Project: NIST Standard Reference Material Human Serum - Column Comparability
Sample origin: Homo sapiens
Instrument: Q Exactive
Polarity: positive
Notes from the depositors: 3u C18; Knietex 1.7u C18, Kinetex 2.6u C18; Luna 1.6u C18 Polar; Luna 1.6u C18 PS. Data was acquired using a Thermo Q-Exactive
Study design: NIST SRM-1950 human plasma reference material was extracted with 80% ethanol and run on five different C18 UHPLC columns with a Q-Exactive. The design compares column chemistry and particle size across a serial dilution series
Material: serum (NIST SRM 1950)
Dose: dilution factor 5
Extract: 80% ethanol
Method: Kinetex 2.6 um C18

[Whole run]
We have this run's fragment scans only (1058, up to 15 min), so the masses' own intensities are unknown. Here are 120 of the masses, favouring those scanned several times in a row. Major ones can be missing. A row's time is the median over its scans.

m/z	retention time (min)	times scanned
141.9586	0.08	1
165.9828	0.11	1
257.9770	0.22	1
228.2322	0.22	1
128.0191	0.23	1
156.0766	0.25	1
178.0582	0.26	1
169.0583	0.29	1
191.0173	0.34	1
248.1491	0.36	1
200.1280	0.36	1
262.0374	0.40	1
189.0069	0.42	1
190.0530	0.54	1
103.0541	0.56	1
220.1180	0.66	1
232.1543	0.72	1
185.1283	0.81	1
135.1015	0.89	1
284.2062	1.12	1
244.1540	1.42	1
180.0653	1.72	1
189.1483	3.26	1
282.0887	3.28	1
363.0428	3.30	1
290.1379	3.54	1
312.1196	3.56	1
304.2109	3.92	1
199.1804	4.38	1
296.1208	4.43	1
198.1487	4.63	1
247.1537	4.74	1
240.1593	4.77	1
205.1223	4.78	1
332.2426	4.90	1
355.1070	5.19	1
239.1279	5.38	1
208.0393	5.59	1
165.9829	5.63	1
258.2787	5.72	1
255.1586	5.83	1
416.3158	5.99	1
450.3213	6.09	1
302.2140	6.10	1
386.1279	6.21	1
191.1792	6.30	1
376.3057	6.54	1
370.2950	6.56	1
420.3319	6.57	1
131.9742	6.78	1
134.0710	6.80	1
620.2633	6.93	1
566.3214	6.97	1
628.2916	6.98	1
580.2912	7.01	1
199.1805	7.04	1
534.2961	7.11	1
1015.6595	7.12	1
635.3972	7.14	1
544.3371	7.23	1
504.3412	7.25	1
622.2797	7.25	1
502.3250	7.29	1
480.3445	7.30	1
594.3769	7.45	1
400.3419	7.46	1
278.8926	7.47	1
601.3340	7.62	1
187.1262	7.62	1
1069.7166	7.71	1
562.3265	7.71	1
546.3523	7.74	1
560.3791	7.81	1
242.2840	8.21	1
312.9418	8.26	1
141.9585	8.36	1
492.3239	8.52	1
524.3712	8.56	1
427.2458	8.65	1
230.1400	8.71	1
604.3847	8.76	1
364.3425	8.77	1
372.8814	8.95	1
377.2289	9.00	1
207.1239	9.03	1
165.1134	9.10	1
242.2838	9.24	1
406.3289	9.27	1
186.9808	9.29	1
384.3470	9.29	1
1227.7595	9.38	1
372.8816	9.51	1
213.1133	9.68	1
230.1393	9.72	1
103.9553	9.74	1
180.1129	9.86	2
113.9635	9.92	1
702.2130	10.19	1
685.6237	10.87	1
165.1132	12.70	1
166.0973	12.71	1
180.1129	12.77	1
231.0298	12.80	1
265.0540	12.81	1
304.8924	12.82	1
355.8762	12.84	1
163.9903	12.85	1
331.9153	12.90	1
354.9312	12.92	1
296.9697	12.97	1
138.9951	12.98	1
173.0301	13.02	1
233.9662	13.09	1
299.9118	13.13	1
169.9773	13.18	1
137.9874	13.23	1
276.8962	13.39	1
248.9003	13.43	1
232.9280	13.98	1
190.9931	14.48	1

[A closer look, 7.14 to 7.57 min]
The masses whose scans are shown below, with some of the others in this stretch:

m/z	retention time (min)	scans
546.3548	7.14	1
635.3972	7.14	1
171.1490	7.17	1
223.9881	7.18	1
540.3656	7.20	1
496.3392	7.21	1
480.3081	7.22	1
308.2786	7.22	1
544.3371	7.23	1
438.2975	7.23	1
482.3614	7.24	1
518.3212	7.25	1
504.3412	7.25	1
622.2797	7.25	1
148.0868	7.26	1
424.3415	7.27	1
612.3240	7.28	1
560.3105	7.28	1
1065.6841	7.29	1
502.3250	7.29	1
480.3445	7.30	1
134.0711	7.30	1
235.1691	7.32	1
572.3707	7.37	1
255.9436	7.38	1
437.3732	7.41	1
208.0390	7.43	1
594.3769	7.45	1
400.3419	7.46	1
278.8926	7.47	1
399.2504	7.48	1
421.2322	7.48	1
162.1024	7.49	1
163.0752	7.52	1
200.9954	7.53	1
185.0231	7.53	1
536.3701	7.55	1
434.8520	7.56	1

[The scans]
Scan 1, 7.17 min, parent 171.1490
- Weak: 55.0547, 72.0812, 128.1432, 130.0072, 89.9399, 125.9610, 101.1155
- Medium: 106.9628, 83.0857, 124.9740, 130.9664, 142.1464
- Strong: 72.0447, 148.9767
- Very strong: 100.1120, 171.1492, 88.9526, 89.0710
C9H19N2O+; most likely C9H18N2O as [M+H]+. No structure assigned. (p = 0.89).
Annotated peaks:
171.1492 C9H19N2O+ (precursor)
100.1120 C6H14N+
89.0710 C3H9N2O+
83.0857 C6H11+
72.0447 C3H6NO+
Possible structures for C9H18N2O [M+H]+ (probability):
3-Cyclohexyl-1,1-dimethylurea, CN(C)C(=O)NC1CCCCC1 (32%)
1-Cyclohexyl-3-ethylurea, CCNC(=O)NC1CCCCC1 (4%)
none of these (64%)

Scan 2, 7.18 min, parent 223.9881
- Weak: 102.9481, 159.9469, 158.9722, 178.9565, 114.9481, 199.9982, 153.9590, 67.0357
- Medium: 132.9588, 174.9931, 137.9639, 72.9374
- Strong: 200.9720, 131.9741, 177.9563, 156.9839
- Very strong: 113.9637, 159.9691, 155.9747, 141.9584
Reads as inorganic or metal-containing ion. (p = 0.80)

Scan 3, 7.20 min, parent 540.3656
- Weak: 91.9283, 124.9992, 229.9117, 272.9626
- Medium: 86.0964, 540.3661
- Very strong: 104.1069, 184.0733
A weak lead: LPC 18:0;O, C26H54NO8P, [M+H]+. (p = 0.83).
Annotated peaks:
540.3661 C26H55NO8P+ (precursor)
184.0733 C5H15NO4P+
104.1069 C5H14NO+
86.0964 C5H12N+

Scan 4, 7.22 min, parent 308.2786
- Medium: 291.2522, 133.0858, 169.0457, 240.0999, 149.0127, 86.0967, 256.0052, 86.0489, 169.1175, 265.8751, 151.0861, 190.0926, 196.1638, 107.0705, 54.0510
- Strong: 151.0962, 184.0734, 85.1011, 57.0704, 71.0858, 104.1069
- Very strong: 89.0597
Best ion formula, uncertain: C16H38NO4+. (p = 0.66).
Annotated peaks:
291.2522 C16H35O4+
151.0962 C6H15O4+
107.0705 C4H11O3+
85.1011 C6H13+
71.0858 C5H11+
57.0704 C4H9+

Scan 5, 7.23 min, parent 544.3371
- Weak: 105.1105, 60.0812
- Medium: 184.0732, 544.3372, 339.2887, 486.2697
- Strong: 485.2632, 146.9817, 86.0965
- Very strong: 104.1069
[M+Na]+ of LPC 18:1, C26H52NO7P; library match, given at the level the spectrum supports. (lysophosphatidylcholine).
Annotated peaks:
544.3372 C26H52NNaO7P+ (precursor)
485.2632 C23H43NaO7P+
339.2887 C21H39O3+
146.9817 C2H5NaO4P+
104.1069 C5H14NO+
86.0965 C5H12N+

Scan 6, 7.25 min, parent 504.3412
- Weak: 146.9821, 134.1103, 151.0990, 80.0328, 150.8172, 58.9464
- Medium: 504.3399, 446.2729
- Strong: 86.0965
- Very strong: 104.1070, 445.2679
A weak lead: LPC O-16:0, C24H52NO6P, [M+Na]+. (p = 0.64).
Annotated peaks:
504.3399 C24H52NNaO6P+ (precursor)
445.2679 C21H43NaO6P+
104.1070 C5H14NO+
86.0965 C5H12N+

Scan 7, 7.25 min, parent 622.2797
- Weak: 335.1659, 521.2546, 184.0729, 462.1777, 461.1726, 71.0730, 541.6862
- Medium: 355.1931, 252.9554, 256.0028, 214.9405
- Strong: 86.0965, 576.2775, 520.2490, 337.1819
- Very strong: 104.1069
Low-mass fragments fit 104.1069 C5H14NO+, 86.0965 C5H12N+. Possible markers: 104.1069 (choline). No formula scored well. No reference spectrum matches.

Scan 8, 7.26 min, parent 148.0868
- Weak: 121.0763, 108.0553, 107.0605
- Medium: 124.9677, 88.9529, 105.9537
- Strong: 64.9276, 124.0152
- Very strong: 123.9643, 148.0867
Best ion formula, uncertain: C8H10N3+. A better scan would help confirm this. Much of the strong signal is not assigned to this ion.

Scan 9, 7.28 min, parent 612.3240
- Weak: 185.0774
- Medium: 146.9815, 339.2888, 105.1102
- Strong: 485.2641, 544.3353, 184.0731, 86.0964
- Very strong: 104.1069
Low-mass fragments fit 104.1069 C5H14NO+, 86.0964 C5H12N+. Possible markers: 104.1069 (choline). No formula scored well. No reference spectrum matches.

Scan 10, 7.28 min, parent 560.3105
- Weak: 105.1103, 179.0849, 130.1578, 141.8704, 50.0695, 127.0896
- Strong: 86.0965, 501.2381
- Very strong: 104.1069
Comes out with scan 5, and together they fit one molecule, C26H52NO7P, as [M+Na]+ there and [M+K]+ here. Likely the lipid LPC 18:1 (C26H52NO7P, [M+K]+). (p = 0.89).
Annotated peaks:
501.2381 C23H43KO7P+
104.1069 C5H14NO+
86.0965 C5H12N+

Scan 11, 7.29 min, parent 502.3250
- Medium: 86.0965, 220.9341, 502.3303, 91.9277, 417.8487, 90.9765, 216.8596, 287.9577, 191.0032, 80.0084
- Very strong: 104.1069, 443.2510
C24H50NNaO6P+; most likely C24H50NO6P as [M+Na]+. No structure assigned. (p = 0.96). Likely class: Glycerophospholipids.
Annotated peaks:
502.3303 C24H50NNaO6P+ (precursor)
104.1069 C5H14NO+
86.0965 C5H12N+

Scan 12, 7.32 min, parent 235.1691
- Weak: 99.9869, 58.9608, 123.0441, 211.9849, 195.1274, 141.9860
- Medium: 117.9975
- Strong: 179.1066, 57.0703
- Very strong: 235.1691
[M+H]+ of C15H22O2, probably 3,5-Ditert-butyl-4-hydroxybenzaldehyde, CC(C)(C)c1cc(C=O)cc(C(C)(C)C)c1O. (p = 0.87).
Annotated peaks:
235.1691 C15H23O2+ (precursor)
179.1066 C11H15O2+ (*c1cc(C=O)cc(C(C)(C)C)c1O)
123.0441 C7H7O2+
57.0703 C4H9+ (*C(C)(C)C)
Possible structures for C15H22O2 [M+H]+ (probability):
3,5-Ditert-butyl-4-hydroxybenzaldehyde, CC(C)(C)c1cc(C=O)cc(C(C)(C)C)c1O (87%)
3,5-Di-tert-butylsalicylaldehyde, CC(C)(C)c1cc(C=O)c(O)c(C(C)(C)C)c1 (6%)
none of these (7%)

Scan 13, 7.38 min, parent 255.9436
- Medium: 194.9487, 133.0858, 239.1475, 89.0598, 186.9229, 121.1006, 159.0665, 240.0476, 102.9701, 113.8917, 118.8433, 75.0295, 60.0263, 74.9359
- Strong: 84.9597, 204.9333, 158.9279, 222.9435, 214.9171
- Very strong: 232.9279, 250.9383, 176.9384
Reads as inorganic or metal-containing ion. (p = 0.80)

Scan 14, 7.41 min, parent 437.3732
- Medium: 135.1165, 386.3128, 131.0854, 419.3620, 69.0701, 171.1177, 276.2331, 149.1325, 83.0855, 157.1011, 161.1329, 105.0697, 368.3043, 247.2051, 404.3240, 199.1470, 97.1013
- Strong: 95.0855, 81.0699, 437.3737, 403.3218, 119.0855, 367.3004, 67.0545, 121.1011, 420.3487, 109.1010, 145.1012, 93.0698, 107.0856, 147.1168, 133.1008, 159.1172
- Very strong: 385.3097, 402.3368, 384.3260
Losses from the precursor: H2O + NH3 to 402.3368. Candidate ion formulas, none certain: C26H49N2O3+, score 0.96. Top candidate: [M+H]+ of C26H48N2O3. If C26H49N2O3+: peaks explained: 420.3487 C26H46NO3+, 419.3620 C26H47N2O2+, 402.3368 C26H44NO2+, 384.3260 C26H42NO+, 276.2331 C18H30NO+, 247.2051 C17H27O+, 171.1177 C13H15+, 161.1329 C12H17+, 159.1172 C12H15+, 157.1011 C12H13+, 149.1325 C11H17+, 147.1168 C11H15+, 145.1012 C11H13+, 135.1165 C10H15+, 133.1008 C10H13+, 131.0854 C10H11+, 121.1011 C9H13+, 119.0855 C9H11+, 109.1010 C8H13+, 107.0856 C8H11+, 105.0697 C8H9+, 97.1013 C7H13+, 95.0855 C7H11+, 93.0698 C7H9+, 83.0855 C6H11+, 81.0699 C6H9+, 69.0701 C5H9+, 67.0545 C5H7+. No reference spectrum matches.

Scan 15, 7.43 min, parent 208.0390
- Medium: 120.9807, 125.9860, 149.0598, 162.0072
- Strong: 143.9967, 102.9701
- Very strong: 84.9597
Reads as calcium adduct ion (CaC7H10N3O2+). (p = 0.80)

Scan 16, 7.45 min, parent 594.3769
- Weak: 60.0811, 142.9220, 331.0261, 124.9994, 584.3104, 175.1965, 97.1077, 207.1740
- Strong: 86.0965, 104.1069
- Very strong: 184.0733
A weak lead: PC 21:1;O, C29H56NO9P, [M+H]+. (p = 0.53).
Annotated peaks:
184.0733 C5H15NO4P+
104.1069 C5H14NO+
86.0965 C5H12N+

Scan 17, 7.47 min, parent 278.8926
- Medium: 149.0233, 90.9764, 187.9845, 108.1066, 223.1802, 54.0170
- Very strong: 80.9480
Reads as inorganic or metal-containing ion. A better scan would help confirm this. (p = 0.75)

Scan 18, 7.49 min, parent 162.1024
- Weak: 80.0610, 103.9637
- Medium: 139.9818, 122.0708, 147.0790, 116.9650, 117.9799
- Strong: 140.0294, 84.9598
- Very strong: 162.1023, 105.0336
Best ion formula, uncertain: C9H12N3+. A better scan would help confirm this.

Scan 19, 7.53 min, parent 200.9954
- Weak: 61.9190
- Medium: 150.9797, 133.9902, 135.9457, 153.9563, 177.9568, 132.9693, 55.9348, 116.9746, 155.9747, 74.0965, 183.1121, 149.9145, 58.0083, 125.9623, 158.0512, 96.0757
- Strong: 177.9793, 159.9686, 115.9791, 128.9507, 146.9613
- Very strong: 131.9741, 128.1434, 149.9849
Reads as inorganic or metal-containing ion. (p = 0.80)

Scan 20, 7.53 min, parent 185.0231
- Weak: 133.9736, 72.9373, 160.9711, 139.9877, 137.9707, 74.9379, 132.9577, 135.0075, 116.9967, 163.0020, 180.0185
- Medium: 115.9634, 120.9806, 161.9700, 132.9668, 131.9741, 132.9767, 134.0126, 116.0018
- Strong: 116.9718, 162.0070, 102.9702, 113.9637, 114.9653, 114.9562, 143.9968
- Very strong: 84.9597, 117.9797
Reads as inorganic or metal-containing ion. (p = 0.80)

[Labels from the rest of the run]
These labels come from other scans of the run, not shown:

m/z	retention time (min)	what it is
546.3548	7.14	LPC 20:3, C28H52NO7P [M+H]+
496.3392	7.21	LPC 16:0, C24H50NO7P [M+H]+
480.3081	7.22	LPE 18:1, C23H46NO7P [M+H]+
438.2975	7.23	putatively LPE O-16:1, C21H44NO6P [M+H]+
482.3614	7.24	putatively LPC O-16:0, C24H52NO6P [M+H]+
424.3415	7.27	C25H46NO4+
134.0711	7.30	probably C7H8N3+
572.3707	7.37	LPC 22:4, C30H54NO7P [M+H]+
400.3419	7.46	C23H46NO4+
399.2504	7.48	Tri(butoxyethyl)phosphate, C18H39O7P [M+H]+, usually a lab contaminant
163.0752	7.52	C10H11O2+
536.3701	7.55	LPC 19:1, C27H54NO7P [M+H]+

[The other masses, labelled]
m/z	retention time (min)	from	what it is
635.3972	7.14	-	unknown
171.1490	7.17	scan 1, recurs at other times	probably C9H18N2O [M+H]+ (perhaps background, or a peak's tail)
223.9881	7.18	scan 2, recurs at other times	probably an inorganic or metal-containing ion (perhaps background, or a peak's tail)
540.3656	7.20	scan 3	tentatively LPC 18:0;O, C26H54NO8P [M+H]+
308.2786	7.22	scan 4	tentatively C16H38NO4+
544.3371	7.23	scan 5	putatively LPC 18:1, C26H52NO7P [M+Na]+
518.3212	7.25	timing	probably [M+Na]+ of the molecule that gives 496.3392 (LPC 16:0)
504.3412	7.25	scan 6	tentatively LPC O-16:0, C24H52NO6P [M+Na]+
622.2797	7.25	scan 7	unknown
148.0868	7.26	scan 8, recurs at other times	tentatively C8H10N3+ (the spectrum may be mixed) (perhaps background, or a peak's tail)
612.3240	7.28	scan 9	unknown
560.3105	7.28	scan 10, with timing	probably [M+K]+ of the molecule that gives 544.3371 (putatively LPC 18:1)
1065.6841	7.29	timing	probably [2M+Na]+ of the molecule that gives 544.3371 (putatively LPC 18:1)
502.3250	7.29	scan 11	probably C24H50NO6P [M+Na]+
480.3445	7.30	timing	probably [M+H]+ of the molecule that gives 502.3250 (C24H50NO6P)
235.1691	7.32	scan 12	likely 3,5-Ditert-butyl-4-hydroxybenzaldehyde, C15H22O2 [M+H]+, usually a lab contaminant
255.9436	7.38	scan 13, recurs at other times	probably an inorganic or metal-containing ion (perhaps background, or a peak's tail)
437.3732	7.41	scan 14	unknown
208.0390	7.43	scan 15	probably a calcium adduct ion
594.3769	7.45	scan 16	tentatively PC 21:1;O, C29H56NO9P [M+H]+
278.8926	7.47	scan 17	probably an inorganic or metal-containing ion
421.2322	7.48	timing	probably [M+Na]+ of the molecule that gives 399.2504 (Tri(butoxyethyl)phosphate), usually a lab contaminant
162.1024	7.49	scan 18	tentatively C9H12N3+
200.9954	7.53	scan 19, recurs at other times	probably an inorganic or metal-containing ion (perhaps background, or a peak's tail)
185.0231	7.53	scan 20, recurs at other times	probably an inorganic or metal-containing ion (perhaps background, or a peak's tail)
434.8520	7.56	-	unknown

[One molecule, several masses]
- At 7.21 min, 2 masses probably come from one molecule, LPC 16:0 (C24H50NO7P): 496.3392 [M+H]+ and 518.3212 [M+Na]+.
- At 7.23 min, 3 masses probably come from one molecule, putatively LPC 18:1 (C26H52NO7P): 544.3371 [M+Na]+, 560.3105 [M+K]+ and 1065.6841 [2M+Na]+.
- At 7.29 min, 2 masses probably come from one molecule, C24H50NO6P: 502.3250 [M+Na]+ and 480.3445 [M+H]+.
- At 7.48 min, 2 masses probably come from one molecule, Tri(butoxyethyl)phosphate (C18H39O7P), usually a lab contaminant: 399.2504 [M+H]+ and 421.2322 [M+Na]+.